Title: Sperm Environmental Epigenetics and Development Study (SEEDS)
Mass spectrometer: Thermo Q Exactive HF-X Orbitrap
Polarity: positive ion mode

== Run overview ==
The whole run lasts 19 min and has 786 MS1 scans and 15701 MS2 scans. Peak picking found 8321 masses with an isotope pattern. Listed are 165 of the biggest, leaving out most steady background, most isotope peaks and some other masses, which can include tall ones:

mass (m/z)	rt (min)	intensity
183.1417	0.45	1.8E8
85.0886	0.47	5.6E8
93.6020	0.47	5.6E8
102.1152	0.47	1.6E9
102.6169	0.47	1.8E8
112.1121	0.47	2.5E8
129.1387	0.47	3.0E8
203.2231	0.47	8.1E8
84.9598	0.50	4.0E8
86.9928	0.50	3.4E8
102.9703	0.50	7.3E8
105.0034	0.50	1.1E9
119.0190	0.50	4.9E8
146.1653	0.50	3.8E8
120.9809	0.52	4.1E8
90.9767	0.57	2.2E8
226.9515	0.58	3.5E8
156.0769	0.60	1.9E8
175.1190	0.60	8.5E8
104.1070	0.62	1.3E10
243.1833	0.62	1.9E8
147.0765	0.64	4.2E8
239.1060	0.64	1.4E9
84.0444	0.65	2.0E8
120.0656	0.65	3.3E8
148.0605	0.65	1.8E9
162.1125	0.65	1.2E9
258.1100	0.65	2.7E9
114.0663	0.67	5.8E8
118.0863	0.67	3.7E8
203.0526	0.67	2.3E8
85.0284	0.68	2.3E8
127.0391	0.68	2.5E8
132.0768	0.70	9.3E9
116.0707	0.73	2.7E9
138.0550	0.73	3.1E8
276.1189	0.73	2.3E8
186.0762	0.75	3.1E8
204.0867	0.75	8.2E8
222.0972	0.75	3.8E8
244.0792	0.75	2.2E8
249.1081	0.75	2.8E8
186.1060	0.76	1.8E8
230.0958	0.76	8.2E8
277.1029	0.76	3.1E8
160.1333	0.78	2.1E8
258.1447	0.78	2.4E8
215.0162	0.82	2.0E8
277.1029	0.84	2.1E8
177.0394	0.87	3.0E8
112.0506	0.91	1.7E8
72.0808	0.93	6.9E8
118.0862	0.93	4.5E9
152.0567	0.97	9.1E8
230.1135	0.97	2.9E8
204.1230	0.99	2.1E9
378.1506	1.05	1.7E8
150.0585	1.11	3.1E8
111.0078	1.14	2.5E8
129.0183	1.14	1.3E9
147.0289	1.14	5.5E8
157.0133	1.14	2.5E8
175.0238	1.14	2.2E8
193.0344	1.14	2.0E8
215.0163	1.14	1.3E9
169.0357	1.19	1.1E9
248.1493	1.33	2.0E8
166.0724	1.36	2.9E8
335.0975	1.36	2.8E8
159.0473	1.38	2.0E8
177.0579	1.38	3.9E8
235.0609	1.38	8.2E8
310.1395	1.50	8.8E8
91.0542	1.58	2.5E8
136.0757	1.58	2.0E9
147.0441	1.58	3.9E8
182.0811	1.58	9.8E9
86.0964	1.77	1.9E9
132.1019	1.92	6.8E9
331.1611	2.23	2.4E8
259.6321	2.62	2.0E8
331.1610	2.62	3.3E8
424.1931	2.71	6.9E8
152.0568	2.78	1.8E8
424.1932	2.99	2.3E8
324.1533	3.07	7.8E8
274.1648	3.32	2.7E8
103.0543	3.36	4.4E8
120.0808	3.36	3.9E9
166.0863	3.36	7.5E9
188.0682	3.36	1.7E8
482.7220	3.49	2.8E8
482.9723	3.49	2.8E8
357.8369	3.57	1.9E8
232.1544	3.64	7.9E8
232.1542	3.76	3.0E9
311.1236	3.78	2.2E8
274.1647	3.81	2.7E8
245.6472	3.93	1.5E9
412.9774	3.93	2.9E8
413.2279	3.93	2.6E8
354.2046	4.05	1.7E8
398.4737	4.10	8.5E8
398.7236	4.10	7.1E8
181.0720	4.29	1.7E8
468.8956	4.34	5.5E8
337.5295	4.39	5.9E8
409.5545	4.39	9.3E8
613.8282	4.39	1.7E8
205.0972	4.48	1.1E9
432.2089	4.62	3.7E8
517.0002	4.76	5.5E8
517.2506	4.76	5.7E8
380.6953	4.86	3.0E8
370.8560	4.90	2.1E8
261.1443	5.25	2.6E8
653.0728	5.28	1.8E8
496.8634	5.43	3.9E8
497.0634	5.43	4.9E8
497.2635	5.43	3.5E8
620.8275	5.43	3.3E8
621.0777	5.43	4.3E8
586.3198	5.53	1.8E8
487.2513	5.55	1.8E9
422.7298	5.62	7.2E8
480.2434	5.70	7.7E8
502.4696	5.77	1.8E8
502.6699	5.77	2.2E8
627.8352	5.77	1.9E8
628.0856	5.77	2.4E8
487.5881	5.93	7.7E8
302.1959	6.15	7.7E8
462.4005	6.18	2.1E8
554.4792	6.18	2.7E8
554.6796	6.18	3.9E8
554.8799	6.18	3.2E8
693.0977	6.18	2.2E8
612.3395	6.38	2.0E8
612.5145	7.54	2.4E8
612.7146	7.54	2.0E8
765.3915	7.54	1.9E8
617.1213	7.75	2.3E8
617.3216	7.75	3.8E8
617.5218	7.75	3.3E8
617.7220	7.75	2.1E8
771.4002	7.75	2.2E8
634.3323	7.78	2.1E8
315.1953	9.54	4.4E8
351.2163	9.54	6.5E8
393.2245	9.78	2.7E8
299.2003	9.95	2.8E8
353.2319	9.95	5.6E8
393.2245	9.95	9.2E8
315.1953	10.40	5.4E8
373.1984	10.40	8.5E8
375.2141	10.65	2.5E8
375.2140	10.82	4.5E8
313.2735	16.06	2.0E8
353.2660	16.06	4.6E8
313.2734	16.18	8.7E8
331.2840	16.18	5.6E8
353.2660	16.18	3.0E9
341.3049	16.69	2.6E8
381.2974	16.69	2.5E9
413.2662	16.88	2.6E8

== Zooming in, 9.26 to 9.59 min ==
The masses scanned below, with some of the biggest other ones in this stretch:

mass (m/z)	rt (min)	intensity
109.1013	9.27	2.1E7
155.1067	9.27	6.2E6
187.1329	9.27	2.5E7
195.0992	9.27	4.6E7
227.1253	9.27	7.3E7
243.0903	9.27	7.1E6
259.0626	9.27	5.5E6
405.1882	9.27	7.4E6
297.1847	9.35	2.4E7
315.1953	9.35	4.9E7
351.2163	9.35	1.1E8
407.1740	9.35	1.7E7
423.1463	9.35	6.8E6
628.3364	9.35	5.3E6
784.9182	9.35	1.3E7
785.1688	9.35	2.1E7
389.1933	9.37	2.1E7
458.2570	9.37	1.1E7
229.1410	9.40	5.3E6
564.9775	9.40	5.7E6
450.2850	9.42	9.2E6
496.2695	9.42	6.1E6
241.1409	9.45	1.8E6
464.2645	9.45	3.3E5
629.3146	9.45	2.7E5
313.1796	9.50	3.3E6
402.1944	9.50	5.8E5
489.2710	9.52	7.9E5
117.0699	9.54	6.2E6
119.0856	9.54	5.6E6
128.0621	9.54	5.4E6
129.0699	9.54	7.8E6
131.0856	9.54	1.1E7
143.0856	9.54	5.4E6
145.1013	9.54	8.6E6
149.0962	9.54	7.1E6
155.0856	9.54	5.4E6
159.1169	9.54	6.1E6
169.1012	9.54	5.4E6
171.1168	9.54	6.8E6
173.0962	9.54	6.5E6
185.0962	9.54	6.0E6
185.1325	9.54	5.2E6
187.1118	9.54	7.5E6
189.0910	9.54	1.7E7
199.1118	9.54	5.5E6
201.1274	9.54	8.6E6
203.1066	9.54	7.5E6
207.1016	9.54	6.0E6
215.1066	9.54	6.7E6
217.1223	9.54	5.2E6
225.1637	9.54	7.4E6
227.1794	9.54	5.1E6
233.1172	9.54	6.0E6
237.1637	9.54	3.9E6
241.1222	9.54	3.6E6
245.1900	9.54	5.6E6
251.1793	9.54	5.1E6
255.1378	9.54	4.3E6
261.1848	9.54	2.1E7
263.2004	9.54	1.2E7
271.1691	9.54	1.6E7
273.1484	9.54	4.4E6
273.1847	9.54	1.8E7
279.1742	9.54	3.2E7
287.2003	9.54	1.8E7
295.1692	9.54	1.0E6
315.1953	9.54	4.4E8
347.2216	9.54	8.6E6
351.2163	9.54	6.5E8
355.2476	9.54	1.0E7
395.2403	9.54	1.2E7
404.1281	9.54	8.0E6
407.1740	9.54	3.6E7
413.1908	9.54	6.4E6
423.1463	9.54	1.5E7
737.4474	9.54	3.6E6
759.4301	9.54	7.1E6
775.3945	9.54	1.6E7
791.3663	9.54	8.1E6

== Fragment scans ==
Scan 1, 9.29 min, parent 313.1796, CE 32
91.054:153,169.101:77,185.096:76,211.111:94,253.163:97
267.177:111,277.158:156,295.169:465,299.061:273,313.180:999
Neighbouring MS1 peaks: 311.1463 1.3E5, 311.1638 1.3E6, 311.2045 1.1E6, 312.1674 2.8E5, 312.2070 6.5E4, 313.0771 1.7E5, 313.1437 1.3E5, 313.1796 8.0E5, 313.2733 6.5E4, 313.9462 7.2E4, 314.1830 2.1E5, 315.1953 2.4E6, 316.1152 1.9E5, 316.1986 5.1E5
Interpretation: Precursor loses H2O to 295.169, 2 H2O to 277.158. By mass alone: 169.101 C13H13+, 91.054 C7H7+.

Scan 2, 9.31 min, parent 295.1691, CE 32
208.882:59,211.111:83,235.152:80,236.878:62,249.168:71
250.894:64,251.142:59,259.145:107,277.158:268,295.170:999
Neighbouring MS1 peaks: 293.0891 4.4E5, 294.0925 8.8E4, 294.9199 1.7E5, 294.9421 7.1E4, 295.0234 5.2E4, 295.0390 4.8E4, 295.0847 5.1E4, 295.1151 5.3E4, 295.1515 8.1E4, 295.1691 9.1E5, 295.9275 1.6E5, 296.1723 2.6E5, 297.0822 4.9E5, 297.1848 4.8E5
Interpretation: Composition C20H23O2+; not identified further. May be an in-source fragment.

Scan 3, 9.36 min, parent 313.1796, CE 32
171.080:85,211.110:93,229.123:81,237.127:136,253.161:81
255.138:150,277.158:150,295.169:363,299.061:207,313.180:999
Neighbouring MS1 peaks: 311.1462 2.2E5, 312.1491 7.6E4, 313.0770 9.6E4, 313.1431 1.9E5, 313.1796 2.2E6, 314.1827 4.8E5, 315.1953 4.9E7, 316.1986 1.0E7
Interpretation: Precursor loses H2O to 295.169, 2 H2O to 277.158.

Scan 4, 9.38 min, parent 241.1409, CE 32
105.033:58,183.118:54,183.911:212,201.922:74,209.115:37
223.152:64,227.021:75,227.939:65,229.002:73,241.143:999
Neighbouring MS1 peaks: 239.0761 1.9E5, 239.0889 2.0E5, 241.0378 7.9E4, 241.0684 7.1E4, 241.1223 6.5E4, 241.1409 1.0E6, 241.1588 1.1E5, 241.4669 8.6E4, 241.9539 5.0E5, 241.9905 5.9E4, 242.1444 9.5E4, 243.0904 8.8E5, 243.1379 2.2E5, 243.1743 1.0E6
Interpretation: Precursor loses CH4O to 209.115.

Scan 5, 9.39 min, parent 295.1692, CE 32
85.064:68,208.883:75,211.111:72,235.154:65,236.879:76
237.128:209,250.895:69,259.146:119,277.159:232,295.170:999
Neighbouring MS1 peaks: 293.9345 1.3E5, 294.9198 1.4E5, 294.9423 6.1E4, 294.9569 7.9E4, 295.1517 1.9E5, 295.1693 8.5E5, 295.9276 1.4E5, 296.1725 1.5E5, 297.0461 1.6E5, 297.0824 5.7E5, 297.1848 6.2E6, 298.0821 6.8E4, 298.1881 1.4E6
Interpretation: Best ion formula, uncertain: C20H23O2+.
Peaks:
- 295.170 C20H23O2+ (precursor)
- 277.159 C20H21O+ (H2O lost)
- 237.128 C17H17O+ (C3H6O lost)
- 211.111 C15H15O+ (C5H8O lost)
- 85.064 C5H9O+

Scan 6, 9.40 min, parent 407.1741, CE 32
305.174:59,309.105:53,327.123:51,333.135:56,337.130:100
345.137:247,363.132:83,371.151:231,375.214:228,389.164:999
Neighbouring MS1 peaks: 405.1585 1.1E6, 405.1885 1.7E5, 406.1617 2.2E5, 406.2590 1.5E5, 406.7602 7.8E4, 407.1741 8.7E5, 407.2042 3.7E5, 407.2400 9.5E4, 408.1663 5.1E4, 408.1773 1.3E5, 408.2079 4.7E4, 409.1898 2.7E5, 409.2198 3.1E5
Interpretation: Precursor loses H2O to 389.164. Candidate ion formulas, none certain: C19H24FN4O5+, score 0.12.

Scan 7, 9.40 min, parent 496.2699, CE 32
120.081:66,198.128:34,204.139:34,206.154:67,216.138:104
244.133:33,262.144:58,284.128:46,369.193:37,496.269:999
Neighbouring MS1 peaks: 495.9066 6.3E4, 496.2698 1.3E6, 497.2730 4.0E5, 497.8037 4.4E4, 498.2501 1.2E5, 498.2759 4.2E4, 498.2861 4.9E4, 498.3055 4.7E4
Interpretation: Best ion formula, uncertain: C29H38NO6+.
Peaks:
- 496.269 C29H38NO6+ (precursor)
- 369.193 C22H27NO4+•
- 284.128 C17H18NO3+
- 262.144 C15H20NO3+
- 244.133 C15H18NO2+
- 216.138 C14H18NO+
- 206.154 C13H20NO+
- 204.139 C13H18NO+
- 198.128 C14H16N+
- 120.081 C8H10N+

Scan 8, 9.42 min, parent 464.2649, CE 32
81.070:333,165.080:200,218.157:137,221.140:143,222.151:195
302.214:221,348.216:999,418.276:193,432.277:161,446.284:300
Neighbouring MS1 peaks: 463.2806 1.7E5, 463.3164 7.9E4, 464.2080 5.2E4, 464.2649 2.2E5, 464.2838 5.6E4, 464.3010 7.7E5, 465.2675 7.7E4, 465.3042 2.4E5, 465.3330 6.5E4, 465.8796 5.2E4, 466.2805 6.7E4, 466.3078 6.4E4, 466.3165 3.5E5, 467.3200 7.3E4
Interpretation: By mass alone: 81.070 C6H9+. The spectrum may be mixed.

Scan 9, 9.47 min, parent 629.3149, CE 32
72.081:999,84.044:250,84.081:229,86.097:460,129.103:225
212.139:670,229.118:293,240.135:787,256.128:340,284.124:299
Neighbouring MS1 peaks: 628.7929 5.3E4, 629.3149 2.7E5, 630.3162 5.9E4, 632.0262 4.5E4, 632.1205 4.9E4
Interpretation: By mass alone: 86.097 C5H12N+, 84.081 C5H10N+, 72.081 C4H10N+.

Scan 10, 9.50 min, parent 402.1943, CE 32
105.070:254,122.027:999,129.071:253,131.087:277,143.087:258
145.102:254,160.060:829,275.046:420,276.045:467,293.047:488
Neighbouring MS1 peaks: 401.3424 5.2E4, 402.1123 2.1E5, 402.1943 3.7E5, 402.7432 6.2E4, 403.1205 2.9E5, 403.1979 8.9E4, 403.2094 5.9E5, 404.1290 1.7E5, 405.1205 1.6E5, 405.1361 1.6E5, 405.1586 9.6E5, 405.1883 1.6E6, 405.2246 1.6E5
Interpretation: By mass alone: 145.102 C11H13+, 105.070 C8H9+.

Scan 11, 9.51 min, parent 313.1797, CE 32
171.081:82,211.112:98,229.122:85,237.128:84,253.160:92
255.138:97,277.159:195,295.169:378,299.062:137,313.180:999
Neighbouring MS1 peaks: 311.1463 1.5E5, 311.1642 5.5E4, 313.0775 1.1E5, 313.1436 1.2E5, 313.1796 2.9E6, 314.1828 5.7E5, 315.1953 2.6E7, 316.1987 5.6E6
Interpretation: Composition C20H25O3+; not identified further.
Peaks:
- 313.180 C20H25O3+ (precursor)
- 295.169 C20H23O2+ (H2O lost)
- 277.159 C20H21O+ (2 H2O lost)
- 255.138 C17H19O2+ (C3H6O lost)
- 237.128 C17H17O+ (C3H8O2 lost)
- 229.122 C15H17O2+ (C5H8O lost)
- 211.112 C15H15O+
- 171.081 C12H11O+

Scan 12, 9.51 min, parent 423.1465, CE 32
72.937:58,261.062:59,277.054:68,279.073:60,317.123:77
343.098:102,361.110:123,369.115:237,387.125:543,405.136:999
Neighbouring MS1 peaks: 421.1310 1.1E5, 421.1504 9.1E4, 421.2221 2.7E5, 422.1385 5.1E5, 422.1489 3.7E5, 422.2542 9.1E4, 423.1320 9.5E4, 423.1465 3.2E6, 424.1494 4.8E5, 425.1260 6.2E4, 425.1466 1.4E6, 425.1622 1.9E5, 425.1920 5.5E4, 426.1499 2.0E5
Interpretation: Precursor loses H2O to 405.136, 2 H2O to 387.125, 3 H2O to 369.115. Candidate ion formulas, none certain: C19H21F2N4O5+, score 0.09.

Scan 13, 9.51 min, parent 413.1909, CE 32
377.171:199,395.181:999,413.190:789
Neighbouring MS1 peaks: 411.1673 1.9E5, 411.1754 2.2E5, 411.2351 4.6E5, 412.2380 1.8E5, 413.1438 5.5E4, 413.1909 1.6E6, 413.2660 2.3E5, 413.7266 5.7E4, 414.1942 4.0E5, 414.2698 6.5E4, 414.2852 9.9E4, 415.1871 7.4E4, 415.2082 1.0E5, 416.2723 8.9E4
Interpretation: Precursor loses H2O to 395.181, 2 H2O to 377.171.

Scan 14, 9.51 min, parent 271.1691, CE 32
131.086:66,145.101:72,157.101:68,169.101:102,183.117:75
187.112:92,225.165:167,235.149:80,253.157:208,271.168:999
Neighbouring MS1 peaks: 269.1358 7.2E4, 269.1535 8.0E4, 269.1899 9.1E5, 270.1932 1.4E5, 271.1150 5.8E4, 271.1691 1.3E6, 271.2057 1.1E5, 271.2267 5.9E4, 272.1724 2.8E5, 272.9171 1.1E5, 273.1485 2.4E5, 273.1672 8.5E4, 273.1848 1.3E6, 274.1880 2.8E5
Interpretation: Composition C18H23O2+; not identified further.
Peaks:
- 271.168 C18H23O2+ (precursor)
- 235.149 C18H19+ (2 H2O lost)
- 225.165 C17H21+ (CH2O2 lost)
- 187.112 C13H15O+ (C5H8O lost)
- 183.117 C14H15+ (C4H8O2 lost)
- 169.101 C13H13+
- 157.101 C12H13+
- 145.101 C11H13+
- 131.086 C10H11+

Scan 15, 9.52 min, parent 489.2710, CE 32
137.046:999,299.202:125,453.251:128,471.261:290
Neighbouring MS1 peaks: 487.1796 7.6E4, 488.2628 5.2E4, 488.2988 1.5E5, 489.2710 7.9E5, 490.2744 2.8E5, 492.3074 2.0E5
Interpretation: Best ion formula, uncertain: C25H37N4O6+.
Peaks:
- 471.261 C25H35N4O5+ (H2O lost)
- 453.251 C25H33N4O4+ (2 H2O lost)
- 299.202 C20H27O2+
- 137.046 C5H5N4O+

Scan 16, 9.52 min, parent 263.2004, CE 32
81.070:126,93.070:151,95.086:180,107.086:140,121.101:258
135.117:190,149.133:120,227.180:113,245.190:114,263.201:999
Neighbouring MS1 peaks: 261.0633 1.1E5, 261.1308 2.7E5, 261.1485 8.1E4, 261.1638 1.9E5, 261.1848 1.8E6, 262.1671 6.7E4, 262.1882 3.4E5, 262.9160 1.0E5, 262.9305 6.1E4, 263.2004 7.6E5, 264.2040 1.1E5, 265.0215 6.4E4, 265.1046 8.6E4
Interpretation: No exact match. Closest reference: FA 18:4 ([M+H]+ 277.2162), shifted by -14.0157 (-CH2). Likely C17H26O2, observed as [M+H]+. Likely change: one CH2 fewer (demethylated form or lower homolog). Treat the relationship as a lead only.
Peaks:
- 263.201 C17H27O2+ (precursor)
- 245.190 C17H25O+ (H2O lost)
- 227.180 C17H23+ (2 H2O lost)
- 149.133 C11H17+
- 135.117 C10H15+
- 121.101 C9H13+
- 107.086 C8H11+
- 95.086 C7H11+
- 93.070 C7H9+
- 81.070 C6H9+

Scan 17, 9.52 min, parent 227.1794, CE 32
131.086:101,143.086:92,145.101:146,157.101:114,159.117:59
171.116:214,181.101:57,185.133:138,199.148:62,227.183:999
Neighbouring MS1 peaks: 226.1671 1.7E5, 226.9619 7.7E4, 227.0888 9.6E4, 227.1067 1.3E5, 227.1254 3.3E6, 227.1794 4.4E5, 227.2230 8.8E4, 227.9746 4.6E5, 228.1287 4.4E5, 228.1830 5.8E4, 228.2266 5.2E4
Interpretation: Comes out with scan 16, and together they fit one molecule, C17H26O2, as [M+H]+ there and [M+H-2H2O]+ here. Without that clue: Precursor loses C3H6 to 185.133, C4H8 to 171.116. Candidate ion formulas, none certain: C17H23+, score 0.83. Assuming C17H23+: assigned ions: 199.148 C15H19+, 185.133 C14H17+, 171.116 C13H15+, 159.117 C12H15+, 157.101 C12H13+, 145.101 C11H13+, 143.086 C11H11+, 131.086 C10H11+. The spectrum may be mixed.

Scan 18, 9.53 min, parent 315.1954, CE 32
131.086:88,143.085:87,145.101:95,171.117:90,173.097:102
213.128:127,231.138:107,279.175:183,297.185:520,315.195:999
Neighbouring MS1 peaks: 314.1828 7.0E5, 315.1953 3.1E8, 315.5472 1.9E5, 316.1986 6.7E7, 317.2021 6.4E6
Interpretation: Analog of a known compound (CCCCC=CC=CC1=C(C=CCCCCC(=O)O)CCC1=O); mass difference -2.0157, -H2. That gives C20H26O3 ([M+H]+). The scaffold is a hypothesis.
Peaks:
- 315.195 C20H27O3+ (precursor)
- 297.185 C20H25O2+ (H2O lost)
- 279.175 C20H23O+ (2 H2O lost)
- 213.128 C15H17O+
- 171.117 C13H15+
- 145.101 C11H13+
- 143.085 C11H11+
- 131.086 C10H11+

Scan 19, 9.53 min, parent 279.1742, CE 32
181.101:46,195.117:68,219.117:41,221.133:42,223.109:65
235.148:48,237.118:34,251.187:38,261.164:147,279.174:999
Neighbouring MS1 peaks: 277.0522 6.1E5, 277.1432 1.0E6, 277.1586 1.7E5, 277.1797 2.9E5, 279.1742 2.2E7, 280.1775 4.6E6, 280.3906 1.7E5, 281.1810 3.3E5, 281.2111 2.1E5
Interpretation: Elutes with scan 18, which has this ion among its fragments, so it may be a piece formed before the scan. Without that clue: Composition C20H23O+; not identified further.
Peaks:
- 279.174 C20H23O+ (precursor)
- 261.164 C20H21+ (H2O lost)
- 235.148 C18H19+ (C2H4O lost)
- 221.133 C17H17+ (C3H6O lost)
- 219.117 C17H15+ (C3H8O lost)
- 195.117 C15H15+ (C5H8O lost)
- 181.101 C14H13+ (C6H10O lost)

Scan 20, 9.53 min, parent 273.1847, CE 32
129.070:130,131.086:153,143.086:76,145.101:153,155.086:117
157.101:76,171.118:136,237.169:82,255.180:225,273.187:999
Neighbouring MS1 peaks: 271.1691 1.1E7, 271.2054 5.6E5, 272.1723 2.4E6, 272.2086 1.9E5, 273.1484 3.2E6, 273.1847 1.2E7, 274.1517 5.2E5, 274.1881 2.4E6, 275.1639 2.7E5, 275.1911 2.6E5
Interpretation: By mass alone: 157.101 C12H13+, 155.086 C12H11+, 145.101 C11H13+, 143.086 C11H11+, 131.086 C10H11+, 129.070 C10H9+.

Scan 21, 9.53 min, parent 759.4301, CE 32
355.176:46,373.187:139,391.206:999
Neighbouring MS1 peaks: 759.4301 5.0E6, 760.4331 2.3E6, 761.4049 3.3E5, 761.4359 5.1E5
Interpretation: Best ion formula, uncertain: C40H64NaO12+. Another ion of the same compound would help confirm this.
Peaks:
- 391.206 C29H27O+
- 373.187 C18H29O8+
- 355.176 C18H27O7+

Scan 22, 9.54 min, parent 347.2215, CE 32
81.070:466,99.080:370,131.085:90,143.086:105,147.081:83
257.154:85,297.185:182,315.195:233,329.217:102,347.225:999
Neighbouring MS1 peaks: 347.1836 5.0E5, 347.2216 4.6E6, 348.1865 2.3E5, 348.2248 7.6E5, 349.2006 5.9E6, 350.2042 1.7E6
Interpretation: Precursor loses CH4O to 315.195. Candidate ion formulas, none certain: C21H31O4+, score 0.70. Top candidate: [M+H]+ of C21H30O4. Assuming C21H31O4+: fragments: 315.195 C20H27O3+, 297.185 C20H25O2+, 257.154 C17H21O2+, 147.081 C10H11O+, 143.086 C11H11+, 131.085 C10H11+, 99.080 C6H11O+, 81.070 C6H9+. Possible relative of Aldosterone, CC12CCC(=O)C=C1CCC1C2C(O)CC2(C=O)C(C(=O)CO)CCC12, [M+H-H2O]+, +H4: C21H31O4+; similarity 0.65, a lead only.

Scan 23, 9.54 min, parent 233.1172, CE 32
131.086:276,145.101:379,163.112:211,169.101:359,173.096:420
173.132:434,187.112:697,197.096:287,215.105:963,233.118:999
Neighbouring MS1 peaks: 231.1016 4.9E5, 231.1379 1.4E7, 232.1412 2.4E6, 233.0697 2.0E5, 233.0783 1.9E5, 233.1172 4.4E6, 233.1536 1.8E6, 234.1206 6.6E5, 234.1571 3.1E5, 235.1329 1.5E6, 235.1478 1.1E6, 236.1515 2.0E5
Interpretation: Composition C14H17O3+; not identified further.
Peaks:
- 233.118 C14H17O3+ (precursor)
- 197.096 C14H13O+ (2 H2O lost)
- 187.112 C13H15O+ (CH2O2 lost)
- 173.096 C12H13O+ (C2H4O2 lost)
- 169.101 C13H13+ (CH2O2 + H2O lost)
- 163.112 C11H15O+ (C3H2O2 lost)
- 145.101 C11H13+ (C3H4O3 lost)
- 131.086 C10H11+

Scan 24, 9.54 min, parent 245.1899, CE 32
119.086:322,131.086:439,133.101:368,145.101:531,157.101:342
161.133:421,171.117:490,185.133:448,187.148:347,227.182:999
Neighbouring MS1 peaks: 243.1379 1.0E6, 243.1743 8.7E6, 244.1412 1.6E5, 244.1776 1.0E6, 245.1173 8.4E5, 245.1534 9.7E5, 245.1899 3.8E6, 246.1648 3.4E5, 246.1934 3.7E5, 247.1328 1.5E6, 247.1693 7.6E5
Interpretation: Elutes with scan 16, and together they fit one molecule, C17H26O2, as [M+H]+ there and [M+H-H2O]+ here. From this scan alone: By mass alone: 171.117 C13H15+, 161.133 C12H17+, 157.101 C12H13+, 145.101 C11H13+, 133.101 C10H13+, 131.086 C10H11+, 119.086 C9H11+.

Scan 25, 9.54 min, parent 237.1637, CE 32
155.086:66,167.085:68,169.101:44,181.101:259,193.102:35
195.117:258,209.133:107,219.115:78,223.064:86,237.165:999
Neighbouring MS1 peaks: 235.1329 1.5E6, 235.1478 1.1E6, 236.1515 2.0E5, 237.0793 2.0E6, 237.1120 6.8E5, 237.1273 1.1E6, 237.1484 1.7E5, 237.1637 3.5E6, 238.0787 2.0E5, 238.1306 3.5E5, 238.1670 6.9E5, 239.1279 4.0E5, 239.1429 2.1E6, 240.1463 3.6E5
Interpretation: Precursor loses C2H4 to 209.133, C3H6 to 195.117, C4H8 to 181.101. Candidate ion formulas, none certain: C18H21+, score 0.88. Assuming C18H21+: fragments: 209.133 C16H17+, 195.117 C15H15+, 193.102 C15H13+, 181.101 C14H13+, 169.101 C13H13+, 167.085 C13H11+, 155.086 C12H11+. The spectrum may be mixed.

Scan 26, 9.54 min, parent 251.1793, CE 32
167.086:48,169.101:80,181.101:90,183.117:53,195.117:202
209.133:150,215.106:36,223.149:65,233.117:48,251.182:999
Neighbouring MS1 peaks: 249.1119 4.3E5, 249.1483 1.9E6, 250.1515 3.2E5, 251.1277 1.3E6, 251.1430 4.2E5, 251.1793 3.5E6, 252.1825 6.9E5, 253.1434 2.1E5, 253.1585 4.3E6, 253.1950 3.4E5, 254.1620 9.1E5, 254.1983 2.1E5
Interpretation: Precursor loses C2H4 to 223.149, C3H6 to 209.133, C4H8 to 195.117, C5H8 to 183.117. Candidate ion formulas, none certain: C19H23+, score 0.90. Assuming C19H23+: peaks explained: 223.149 C17H19+, 209.133 C16H17+, 195.117 C15H15+, 183.117 C14H15+, 181.101 C14H13+, 169.101 C13H13+, 167.086 C13H11+.

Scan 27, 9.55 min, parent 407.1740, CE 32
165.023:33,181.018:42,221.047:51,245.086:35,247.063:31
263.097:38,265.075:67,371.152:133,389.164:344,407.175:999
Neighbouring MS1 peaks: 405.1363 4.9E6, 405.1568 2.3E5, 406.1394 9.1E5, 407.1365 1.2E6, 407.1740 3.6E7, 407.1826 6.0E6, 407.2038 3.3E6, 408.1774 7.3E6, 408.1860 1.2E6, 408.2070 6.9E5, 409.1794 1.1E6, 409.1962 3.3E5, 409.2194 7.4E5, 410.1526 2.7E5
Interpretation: Precursor loses H2O to 389.164, 2 H2O to 371.152.

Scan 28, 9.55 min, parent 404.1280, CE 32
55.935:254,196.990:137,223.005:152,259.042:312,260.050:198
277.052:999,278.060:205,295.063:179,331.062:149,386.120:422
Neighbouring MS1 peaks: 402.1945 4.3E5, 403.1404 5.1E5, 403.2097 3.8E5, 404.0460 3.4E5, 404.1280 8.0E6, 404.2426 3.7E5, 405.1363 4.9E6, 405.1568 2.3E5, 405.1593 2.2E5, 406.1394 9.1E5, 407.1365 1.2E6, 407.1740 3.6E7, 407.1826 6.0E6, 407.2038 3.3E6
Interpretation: Probably not a sample metabolite as such: iron adduct ion, FeC17H31NO4Cl+.

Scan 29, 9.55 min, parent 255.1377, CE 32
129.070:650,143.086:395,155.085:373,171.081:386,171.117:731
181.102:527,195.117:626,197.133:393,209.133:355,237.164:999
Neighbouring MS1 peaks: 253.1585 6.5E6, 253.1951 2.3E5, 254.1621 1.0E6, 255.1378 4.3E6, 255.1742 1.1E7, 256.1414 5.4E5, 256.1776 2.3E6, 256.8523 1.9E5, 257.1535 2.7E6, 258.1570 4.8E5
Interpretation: Elutes with scan 11, whose fragments include this mass, so it may be a piece formed before the scan. From this scan alone: Best ion formula, uncertain: C17H19O2+. The spectrum may be mixed.
Peaks:
- 209.133 C16H17+ (CH2O2 lost)
- 197.133 C15H17+ (C2H2O2 lost)
- 195.117 C15H15+ (C2H4O2 lost)
- 181.102 C14H13+ (C3H6O2 lost)
- 171.117 C13H15+ (C4H4O2 lost)
- 171.081 C12H11O+ (C5H8O lost)
- 155.085 C12H11+
- 143.086 C11H11+
- 129.070 C10H9+

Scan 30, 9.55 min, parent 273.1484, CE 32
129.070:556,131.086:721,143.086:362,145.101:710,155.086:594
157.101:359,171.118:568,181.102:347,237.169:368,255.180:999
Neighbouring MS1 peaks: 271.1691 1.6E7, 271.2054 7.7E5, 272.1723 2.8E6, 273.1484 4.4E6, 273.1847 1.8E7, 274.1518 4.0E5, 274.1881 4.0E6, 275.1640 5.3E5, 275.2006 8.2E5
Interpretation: Best ion formula, uncertain: C17H21O3+. Another ion of the same compound would help confirm this. The spectrum may be mixed.
Peaks:
- 181.102 C14H13+ (C3H8O3 lost)
- 157.101 C12H13+
- 155.086 C12H11+
- 145.101 C11H13+
- 143.086 C11H11+
- 131.086 C10H11+
- 129.070 C10H9+

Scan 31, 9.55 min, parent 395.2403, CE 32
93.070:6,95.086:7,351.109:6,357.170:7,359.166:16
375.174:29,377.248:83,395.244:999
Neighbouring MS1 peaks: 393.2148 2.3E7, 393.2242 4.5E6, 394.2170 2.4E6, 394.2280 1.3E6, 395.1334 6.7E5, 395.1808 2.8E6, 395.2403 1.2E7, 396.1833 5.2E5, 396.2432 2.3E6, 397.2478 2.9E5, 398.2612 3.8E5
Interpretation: By mass alone: 95.086 C7H11+, 93.070 C7H9+.

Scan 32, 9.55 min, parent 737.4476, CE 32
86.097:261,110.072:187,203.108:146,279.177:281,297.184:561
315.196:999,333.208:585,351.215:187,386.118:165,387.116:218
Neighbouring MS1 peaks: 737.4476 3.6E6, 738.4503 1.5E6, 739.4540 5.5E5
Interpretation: By mass alone: 110.072 C5H8N3+, 86.097 C5H12N+.

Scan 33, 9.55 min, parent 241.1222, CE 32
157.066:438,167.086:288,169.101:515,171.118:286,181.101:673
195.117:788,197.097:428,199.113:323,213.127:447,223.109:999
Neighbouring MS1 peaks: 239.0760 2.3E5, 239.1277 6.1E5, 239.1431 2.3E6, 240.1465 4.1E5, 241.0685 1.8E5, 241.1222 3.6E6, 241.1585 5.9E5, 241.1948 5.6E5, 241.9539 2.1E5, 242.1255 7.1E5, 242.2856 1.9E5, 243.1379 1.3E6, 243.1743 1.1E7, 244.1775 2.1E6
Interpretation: Precursor loses CO to 213.127, C2H2O to 199.113, CH2O2 to 195.117, C2H4O2 to 181.101. By mass alone: 171.118 C13H15+, 169.101 C13H13+.

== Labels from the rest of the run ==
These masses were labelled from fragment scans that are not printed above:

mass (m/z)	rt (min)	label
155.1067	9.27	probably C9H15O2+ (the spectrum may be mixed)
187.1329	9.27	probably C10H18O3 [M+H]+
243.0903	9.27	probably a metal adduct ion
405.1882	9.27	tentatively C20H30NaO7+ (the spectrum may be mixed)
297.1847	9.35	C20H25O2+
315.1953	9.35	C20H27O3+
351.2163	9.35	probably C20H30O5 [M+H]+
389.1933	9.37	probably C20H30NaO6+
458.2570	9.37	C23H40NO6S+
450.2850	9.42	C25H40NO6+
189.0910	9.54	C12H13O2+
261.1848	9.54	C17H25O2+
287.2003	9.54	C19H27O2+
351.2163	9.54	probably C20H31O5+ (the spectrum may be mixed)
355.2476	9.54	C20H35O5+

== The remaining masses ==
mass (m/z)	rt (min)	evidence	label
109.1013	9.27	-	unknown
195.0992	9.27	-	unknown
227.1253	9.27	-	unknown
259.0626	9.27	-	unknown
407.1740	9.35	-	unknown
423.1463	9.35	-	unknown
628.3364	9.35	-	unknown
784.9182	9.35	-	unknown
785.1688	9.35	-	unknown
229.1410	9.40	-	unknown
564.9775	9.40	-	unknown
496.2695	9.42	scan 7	tentatively C29H38NO6+
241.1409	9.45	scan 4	unknown
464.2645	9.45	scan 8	unknown
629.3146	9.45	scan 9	unknown
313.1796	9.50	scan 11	C20H25O3+
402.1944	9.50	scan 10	unknown
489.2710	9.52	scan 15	tentatively C25H37N4O6+
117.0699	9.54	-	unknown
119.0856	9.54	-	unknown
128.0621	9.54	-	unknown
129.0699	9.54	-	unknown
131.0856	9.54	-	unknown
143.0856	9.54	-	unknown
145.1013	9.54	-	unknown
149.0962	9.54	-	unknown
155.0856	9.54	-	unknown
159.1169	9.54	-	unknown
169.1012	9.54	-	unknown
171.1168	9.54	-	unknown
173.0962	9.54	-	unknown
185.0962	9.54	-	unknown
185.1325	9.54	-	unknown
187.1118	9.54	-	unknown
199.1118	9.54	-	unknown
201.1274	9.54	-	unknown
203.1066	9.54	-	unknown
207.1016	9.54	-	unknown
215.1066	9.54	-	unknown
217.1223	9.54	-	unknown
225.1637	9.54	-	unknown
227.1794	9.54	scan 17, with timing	probably [M+H-2H2O]+ of the molecule that gives 263.2004 (C17H26O2)
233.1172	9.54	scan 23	C14H17O3+
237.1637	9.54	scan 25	unknown
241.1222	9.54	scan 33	unknown
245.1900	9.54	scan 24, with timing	probably [M+H-H2O]+ of the molecule that gives 263.2004 (C17H26O2)
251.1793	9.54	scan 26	unknown
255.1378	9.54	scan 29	tentatively C17H19O2+ (the spectrum may be mixed)
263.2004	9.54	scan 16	probably C17H26O2 [M+H]+
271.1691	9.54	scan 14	C18H23O2+
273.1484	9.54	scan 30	tentatively C17H21O3+ (the spectrum may be mixed)
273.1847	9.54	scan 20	unknown
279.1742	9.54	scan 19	C20H23O+
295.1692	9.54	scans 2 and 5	probably C20H23O2+
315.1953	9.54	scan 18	probably C20H26O3 [M+H]+
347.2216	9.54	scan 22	unknown
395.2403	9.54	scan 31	unknown
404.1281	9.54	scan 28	probably an iron adduct ion
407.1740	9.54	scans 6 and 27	unknown
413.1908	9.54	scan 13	unknown
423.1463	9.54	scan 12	unknown
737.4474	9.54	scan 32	unknown
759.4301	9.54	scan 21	tentatively C40H64NaO12+
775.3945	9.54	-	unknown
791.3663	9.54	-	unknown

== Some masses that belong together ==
- At 9.54 min, 3 masses probably come from one molecule, C17H26O2: 263.2004 [M+H]+, 245.1900 [M+H-H2O]+ and 227.1794 [M+H-2H2O]+.